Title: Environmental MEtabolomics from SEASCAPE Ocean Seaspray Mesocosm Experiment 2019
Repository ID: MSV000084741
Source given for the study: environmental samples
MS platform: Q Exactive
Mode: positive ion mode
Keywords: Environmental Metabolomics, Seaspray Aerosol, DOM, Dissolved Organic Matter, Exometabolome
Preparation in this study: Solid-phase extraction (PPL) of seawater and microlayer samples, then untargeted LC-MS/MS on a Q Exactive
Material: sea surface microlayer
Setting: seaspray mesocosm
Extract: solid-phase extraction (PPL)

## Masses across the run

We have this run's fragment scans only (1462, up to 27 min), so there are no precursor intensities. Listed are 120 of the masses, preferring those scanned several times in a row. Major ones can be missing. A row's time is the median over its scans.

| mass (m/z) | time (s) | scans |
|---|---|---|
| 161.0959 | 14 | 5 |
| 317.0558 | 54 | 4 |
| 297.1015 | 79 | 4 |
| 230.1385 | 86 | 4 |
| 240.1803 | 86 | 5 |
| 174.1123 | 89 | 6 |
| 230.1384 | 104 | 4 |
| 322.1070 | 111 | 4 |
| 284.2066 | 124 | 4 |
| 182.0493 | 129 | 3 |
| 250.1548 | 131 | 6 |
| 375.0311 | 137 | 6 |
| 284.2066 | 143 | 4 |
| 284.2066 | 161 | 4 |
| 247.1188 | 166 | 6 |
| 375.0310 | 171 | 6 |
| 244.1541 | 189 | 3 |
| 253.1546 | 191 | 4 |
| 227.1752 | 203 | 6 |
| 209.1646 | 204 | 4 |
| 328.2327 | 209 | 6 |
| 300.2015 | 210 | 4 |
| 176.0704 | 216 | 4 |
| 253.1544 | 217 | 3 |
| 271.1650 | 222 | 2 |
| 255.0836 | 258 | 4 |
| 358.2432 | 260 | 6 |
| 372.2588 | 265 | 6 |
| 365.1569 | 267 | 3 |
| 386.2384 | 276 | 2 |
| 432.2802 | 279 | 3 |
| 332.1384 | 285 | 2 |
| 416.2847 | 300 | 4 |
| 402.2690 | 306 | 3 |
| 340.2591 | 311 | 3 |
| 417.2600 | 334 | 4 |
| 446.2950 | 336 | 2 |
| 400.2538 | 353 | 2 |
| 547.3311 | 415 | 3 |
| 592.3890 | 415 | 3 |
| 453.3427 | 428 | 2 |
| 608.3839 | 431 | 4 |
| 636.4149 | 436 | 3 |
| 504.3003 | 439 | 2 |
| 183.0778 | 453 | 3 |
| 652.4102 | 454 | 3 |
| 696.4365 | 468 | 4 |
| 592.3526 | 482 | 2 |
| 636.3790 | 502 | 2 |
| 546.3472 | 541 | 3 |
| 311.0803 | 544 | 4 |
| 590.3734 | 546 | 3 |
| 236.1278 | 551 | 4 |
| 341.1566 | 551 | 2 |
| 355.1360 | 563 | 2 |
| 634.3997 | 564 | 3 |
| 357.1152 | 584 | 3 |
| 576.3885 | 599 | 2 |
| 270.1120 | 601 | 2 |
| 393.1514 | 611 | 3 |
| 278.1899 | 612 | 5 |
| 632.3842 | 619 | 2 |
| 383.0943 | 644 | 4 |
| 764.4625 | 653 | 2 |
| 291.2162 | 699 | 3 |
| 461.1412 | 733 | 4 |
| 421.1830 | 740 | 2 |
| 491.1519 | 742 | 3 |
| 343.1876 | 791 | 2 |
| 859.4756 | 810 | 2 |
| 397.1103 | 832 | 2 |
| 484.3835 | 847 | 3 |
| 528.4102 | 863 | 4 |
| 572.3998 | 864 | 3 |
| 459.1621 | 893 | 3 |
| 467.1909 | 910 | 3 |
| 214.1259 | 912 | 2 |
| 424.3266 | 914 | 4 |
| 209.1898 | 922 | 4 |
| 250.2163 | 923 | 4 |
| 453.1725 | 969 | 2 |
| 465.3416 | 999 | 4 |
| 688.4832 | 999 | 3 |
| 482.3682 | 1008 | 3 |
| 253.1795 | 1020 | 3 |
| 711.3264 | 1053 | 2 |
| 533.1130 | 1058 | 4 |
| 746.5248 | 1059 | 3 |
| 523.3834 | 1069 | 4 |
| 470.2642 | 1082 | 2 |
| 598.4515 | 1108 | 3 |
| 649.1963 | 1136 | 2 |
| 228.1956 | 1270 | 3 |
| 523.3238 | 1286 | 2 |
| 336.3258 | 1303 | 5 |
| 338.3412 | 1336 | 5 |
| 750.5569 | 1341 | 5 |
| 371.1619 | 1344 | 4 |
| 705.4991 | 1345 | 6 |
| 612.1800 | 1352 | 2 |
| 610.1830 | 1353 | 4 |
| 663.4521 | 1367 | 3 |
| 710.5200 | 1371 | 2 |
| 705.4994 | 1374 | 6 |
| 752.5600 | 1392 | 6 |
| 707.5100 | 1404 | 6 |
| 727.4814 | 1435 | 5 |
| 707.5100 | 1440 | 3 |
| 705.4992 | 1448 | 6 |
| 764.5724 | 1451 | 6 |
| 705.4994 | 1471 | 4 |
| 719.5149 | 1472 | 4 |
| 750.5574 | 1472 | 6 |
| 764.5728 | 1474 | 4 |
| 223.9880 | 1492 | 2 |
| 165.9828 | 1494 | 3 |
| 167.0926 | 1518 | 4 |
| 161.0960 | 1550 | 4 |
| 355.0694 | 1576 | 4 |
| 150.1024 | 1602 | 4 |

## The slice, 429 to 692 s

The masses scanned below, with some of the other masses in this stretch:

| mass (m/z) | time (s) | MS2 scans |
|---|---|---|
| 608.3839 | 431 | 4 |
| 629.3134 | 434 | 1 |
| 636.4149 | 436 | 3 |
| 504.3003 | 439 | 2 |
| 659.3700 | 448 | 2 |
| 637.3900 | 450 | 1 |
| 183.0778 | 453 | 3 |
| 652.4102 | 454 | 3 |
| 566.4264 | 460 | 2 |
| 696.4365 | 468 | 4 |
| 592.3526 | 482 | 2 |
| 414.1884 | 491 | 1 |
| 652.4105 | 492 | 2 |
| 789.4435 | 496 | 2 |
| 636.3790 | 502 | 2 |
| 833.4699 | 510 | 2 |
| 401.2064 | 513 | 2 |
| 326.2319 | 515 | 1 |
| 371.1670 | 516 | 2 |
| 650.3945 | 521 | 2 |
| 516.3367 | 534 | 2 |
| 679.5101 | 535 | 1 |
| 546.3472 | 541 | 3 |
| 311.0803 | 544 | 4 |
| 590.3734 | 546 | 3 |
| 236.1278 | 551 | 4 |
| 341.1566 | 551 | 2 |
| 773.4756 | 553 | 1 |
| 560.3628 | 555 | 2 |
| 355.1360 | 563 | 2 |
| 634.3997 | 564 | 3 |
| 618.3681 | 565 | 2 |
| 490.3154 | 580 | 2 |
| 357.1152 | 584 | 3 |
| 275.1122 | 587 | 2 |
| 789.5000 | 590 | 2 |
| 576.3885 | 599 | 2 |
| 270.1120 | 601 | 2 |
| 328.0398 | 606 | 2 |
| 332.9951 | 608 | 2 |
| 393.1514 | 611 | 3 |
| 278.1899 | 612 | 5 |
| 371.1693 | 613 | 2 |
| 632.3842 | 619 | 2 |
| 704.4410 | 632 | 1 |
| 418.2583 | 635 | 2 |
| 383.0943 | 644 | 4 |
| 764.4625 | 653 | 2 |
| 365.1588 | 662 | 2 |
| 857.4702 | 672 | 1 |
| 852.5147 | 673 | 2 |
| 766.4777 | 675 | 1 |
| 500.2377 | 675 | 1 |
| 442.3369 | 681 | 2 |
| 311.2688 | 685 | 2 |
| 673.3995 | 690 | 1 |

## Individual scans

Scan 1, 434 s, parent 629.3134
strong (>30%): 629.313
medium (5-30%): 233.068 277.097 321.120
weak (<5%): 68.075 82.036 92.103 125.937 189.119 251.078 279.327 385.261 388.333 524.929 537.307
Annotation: Ion formula C26H54KO14+; adduct and structure open. Another ion of the same compound would help confirm this.

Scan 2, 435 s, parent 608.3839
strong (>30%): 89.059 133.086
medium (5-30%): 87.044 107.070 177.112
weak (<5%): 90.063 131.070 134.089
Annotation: Fragments: 177.112 C8H17O4+, 133.086 C6H13O3+, 89.059 C4H9O2+, 87.044 C4H7O2+. Level 3: C26H54O14 | [M+NH4]+ | HO-PEG13-OH or isomer | OCCOCCOCCOCCOCCOCCOCCOCCOCCOCCOCCOCCOCCO

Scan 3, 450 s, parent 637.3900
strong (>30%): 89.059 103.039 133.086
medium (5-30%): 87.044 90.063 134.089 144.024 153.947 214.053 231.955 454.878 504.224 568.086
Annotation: Tentatively HO-PEG14-OH, OCCOCCOCCOCCOCCOCCOCCOCCOCCOCCOCCOCCOCCOCCO (C28H58O15, [M+H]+). The selected precursor is its M+2 isotope peak.

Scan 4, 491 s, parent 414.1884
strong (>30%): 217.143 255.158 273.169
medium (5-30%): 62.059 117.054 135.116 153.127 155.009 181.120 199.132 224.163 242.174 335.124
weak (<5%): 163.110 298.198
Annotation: Mass differences fit C2H8NO4P to 273.169. By mass alone: 153.127 C10H17O+, 135.116 C10H15+, 62.059 C2H8NO+. No formula scored well. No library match.

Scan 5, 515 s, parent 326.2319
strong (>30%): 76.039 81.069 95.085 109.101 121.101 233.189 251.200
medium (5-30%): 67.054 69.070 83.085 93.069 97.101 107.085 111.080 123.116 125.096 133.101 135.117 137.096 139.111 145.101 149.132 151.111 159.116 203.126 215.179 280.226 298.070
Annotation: Mass differences fit CH2O2 to 280.226, C2H5NO2 to 251.200. Tentatively the lipid FA 16:2;O amide of glycine (C18H31NO4, [M+H]+).

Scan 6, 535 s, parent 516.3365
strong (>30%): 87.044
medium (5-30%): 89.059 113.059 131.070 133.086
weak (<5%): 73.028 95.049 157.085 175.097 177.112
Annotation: Tentative composition C23H50NO11+.
Structure candidates for C23H46O11 [M+NH4]+, most likely first: 0.15 C=CCOCCOCCOCCOCCOCCOCCOCCOCCOCCOCCO; 0.07 C=C(C)OCCOCCOCCOCCOCCOCCOCCOCCOCCOCCO (in silico); 0.78 not listed

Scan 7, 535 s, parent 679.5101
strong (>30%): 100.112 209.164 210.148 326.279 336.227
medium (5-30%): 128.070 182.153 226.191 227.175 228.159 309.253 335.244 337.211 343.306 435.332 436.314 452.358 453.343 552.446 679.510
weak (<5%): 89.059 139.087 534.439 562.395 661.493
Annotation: Assigned ions: 210.148 C12H20NO2+, 209.164 C12H21N2O+. [M+H]+ of C36H66N6O6; a weak lead is O=C1CCCCC(=O)NCCCCCCNC(=O)CCCCC(=O)NCCCCCCNC(=O)CCCCC(=O)NCCCCCCN1 or something close to it. Likely class: Lactams.
Structure candidates for C36H66N6O6 [M+H]+, most likely first: 0.35 O=C1CCCCC(=O)NCCCCCCNC(=O)CCCCC(=O)NCCCCCCNC(=O)CCCCC(=O)NCCCCCCN1; 0.65 not listed

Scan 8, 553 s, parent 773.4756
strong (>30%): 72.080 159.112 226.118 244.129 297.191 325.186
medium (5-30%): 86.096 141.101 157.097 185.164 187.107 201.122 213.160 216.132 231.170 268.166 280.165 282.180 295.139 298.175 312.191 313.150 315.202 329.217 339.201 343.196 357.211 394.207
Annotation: By mass alone: 159.112 C7H15N2O2+, 157.097 C7H13N2O2+, 86.096 C5H12N+, 72.080 C4H10N+. Commonly read as 86.096 (leucine or isoleucine immonium), though other structures fit. No formula scored well. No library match.

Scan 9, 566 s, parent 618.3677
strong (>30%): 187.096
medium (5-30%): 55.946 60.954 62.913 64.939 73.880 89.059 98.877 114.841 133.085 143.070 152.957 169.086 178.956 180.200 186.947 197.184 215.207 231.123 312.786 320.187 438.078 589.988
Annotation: C27H56NO14+; most likely C27H52O14 as [M+NH4]+. No structure assigned. A better scan would help confirm this.
Structure candidates for C27H52O14 [M+NH4]+, most likely first: 0.13 O=C(O)CCCCCC(=O)OCCOCCOCCOCCOCCOCCOCCOCCOCCOCCO (in silico); 0.87 not listed

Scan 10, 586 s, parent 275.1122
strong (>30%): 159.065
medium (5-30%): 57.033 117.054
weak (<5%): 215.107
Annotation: Tentative composition C12H19O7+. Possibly formed in the source.

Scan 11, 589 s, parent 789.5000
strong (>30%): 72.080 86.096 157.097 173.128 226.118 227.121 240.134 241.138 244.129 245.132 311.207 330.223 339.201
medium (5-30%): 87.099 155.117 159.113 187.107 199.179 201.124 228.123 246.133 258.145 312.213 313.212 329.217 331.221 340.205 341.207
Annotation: By mass alone: 173.128 C8H17N2O2+, 157.097 C7H13N2O2+, 155.117 C8H15N2O+, 86.096 C5H12N+, 72.080 C4H10N+. Commonly read as 86.096 (leucine or isoleucine immonium), though other structures fit. No formula scored well. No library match.

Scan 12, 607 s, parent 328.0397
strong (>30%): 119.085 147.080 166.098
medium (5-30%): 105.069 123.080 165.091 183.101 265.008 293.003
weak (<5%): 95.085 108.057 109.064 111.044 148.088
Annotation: By mass alone: 123.080 C8H11O+, 119.085 C9H11+, 105.069 C8H9+. Tentative formulas, best first: C14H15ClNO4S+ 0.33. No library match.

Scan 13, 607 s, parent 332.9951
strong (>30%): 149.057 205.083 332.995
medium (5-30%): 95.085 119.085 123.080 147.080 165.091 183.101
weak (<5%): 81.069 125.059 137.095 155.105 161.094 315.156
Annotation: By mass alone: 123.080 C8H11O+, 119.085 C9H11+, 95.085 C7H11+. No formula scored well. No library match.

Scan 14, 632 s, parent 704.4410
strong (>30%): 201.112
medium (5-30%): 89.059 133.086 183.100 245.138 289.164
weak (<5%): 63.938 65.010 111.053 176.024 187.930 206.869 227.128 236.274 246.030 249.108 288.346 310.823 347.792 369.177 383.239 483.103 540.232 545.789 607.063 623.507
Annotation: By mass alone: 133.086 C6H13O3+, 89.059 C4H9O2+. No formula scored well. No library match.

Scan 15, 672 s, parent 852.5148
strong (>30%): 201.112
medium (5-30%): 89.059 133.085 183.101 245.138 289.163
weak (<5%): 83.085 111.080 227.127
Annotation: Assigned ions: 245.138 C12H21O5+, 201.112 C10H17O4+. C38H78NO19+; most likely C38H74O19 as [M+NH4]+. No structure assigned.
Structure candidates for C38H74O19 [M+NH4]+, most likely first: 0.16 O=C(O)CCCCCCC(=O)OCCOCCOCCOCCOCCOCCOCCOCCOCCOCCOCCOCCOCCOCCOCCO (in silico); 0.84 not listed

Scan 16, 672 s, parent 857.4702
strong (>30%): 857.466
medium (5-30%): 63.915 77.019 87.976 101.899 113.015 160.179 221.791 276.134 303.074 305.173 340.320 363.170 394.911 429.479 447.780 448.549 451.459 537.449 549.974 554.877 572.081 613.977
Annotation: Elutes with scan 15, and the two masses fit one molecule, C38H74O19, as [M+NH4]+ there and [M+Na]+ here. The ion is then C38H74NaO19+.

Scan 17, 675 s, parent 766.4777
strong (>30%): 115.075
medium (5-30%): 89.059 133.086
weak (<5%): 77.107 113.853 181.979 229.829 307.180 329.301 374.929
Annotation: By mass alone: 133.086 C6H13O3+, 115.075 C6H11O2+, 89.059 C4H9O2+. Commonly read as 89.059 (polyethylene glycol unit), though other structures fit. No formula scored well. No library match.

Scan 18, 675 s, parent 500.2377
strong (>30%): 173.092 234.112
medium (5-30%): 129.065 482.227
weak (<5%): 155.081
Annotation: Mass differences fit H2O to 482.227. Tentative composition C26H34N3O7+. Likely class: Benzene and substituted derivatives.

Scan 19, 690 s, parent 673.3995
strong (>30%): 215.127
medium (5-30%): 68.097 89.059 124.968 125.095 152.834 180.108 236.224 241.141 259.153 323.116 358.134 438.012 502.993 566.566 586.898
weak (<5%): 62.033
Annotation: C31H61O15+; most likely C31H60O15 as [M+H]+. No structure assigned. A better scan would help confirm this.
Structure candidates for C31H60O15 [M+H]+, most likely first: 0.16 O=C(O)CCCCCCCC(=O)OCCOCCOCCOCCOCCOCCOCCOCCOCCOCCOCCO (in silico); 0.84 not listed

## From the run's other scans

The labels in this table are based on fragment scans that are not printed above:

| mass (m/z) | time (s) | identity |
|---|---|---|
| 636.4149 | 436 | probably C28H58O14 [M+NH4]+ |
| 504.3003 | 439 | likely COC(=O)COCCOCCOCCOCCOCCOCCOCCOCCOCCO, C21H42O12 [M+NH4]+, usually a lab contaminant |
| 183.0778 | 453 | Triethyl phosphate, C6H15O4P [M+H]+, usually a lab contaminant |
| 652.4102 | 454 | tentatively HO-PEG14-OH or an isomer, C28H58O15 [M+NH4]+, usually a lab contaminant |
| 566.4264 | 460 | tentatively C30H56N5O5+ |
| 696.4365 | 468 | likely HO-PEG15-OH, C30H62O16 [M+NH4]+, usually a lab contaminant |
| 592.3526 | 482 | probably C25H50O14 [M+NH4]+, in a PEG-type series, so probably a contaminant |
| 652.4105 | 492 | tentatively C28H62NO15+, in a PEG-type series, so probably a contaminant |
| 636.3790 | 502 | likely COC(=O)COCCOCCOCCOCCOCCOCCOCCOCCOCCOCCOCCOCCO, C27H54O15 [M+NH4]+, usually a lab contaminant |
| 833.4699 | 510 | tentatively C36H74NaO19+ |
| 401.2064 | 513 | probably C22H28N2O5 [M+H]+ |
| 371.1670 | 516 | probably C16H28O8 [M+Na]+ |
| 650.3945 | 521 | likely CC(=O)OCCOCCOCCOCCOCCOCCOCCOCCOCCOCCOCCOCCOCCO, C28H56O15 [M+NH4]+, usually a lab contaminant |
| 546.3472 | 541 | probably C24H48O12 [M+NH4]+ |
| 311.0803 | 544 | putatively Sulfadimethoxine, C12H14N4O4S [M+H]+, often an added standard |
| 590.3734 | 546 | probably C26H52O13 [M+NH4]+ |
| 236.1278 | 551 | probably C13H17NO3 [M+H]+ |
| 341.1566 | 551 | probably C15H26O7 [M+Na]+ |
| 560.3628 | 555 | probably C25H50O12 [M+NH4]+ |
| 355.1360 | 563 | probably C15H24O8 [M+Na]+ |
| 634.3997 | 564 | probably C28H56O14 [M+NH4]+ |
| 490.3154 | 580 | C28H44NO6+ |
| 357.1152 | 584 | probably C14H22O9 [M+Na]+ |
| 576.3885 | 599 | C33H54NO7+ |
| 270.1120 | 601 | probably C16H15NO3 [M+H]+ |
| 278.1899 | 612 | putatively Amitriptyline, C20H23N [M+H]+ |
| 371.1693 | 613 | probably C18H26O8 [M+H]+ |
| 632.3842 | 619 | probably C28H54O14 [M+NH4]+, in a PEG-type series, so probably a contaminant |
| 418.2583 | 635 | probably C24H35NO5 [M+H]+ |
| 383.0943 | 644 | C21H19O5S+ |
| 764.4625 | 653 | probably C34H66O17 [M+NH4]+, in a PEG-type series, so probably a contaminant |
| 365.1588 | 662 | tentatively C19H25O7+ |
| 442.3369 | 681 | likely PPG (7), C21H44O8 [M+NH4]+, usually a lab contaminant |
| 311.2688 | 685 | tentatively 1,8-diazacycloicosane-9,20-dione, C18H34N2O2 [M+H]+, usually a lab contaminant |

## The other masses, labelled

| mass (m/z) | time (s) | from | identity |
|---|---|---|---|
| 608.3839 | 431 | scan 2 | tentatively HO-PEG13-OH or an isomer, C26H54O14 [M+NH4]+, usually a lab contaminant |
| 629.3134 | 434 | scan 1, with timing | probably [M+K]+ of the molecule that gives 608.3839 (tentatively HO-PEG13-OH or an isomer), usually a lab contaminant |
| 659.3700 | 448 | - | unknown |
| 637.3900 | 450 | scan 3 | perhaps an isotope peak of C28H59O15+ |
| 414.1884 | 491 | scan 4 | unknown |
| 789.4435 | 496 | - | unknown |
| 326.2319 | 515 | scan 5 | tentatively FA 16:2;O amide of glycine, C18H31NO4 [M+H]+ |
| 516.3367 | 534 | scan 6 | tentatively C23H50NO11+ |
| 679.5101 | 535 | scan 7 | tentatively O=C1CCCCC(=O)NCCCCCCNC(=O)CCCCC(=O)NCCCCCCNC(=O)CCCCC(=O)NCCCCCCN1 or an isomer, C36H66N6O6 [M+H]+, usually a lab contaminant |
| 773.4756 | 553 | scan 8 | unknown |
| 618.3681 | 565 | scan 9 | probably C27H52O14 [M+NH4]+ |
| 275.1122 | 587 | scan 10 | tentatively C12H19O7+ |
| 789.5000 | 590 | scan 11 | unknown |
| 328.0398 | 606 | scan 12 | unknown |
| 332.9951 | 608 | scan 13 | unknown |
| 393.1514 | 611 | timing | probably [M+Na]+ of the molecule that gives 371.1693 (C18H26O8) |
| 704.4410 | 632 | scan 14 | unknown |
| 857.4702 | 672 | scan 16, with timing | probably [M+Na]+ of the molecule that gives 852.5147 (C38H74O19), in a PEG-type series, so probably a contaminant |
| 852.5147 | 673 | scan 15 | probably C38H74O19 [M+NH4]+, in a PEG-type series, so probably a contaminant |
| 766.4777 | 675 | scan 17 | unknown |
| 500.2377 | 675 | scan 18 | tentatively C26H34N3O7+ |
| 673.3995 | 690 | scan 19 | probably C31H60O15 [M+H]+ |

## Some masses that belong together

- At 431 s, 2 masses probably come from one molecule, tentatively HO-PEG13-OH or an isomer (C26H54O14), usually a lab contaminant: 608.3839 [M+NH4]+ and 629.3134 [M+K]+.
- At 613 s, 2 masses probably come from one molecule, C18H26O8: 371.1693 [M+H]+ and 393.1514 [M+Na]+.
- At 673 s, 2 masses probably come from one molecule, C38H74O19, in a PEG-type series, so probably a contaminant: 852.5147 [M+NH4]+ and 857.4702 [M+Na]+.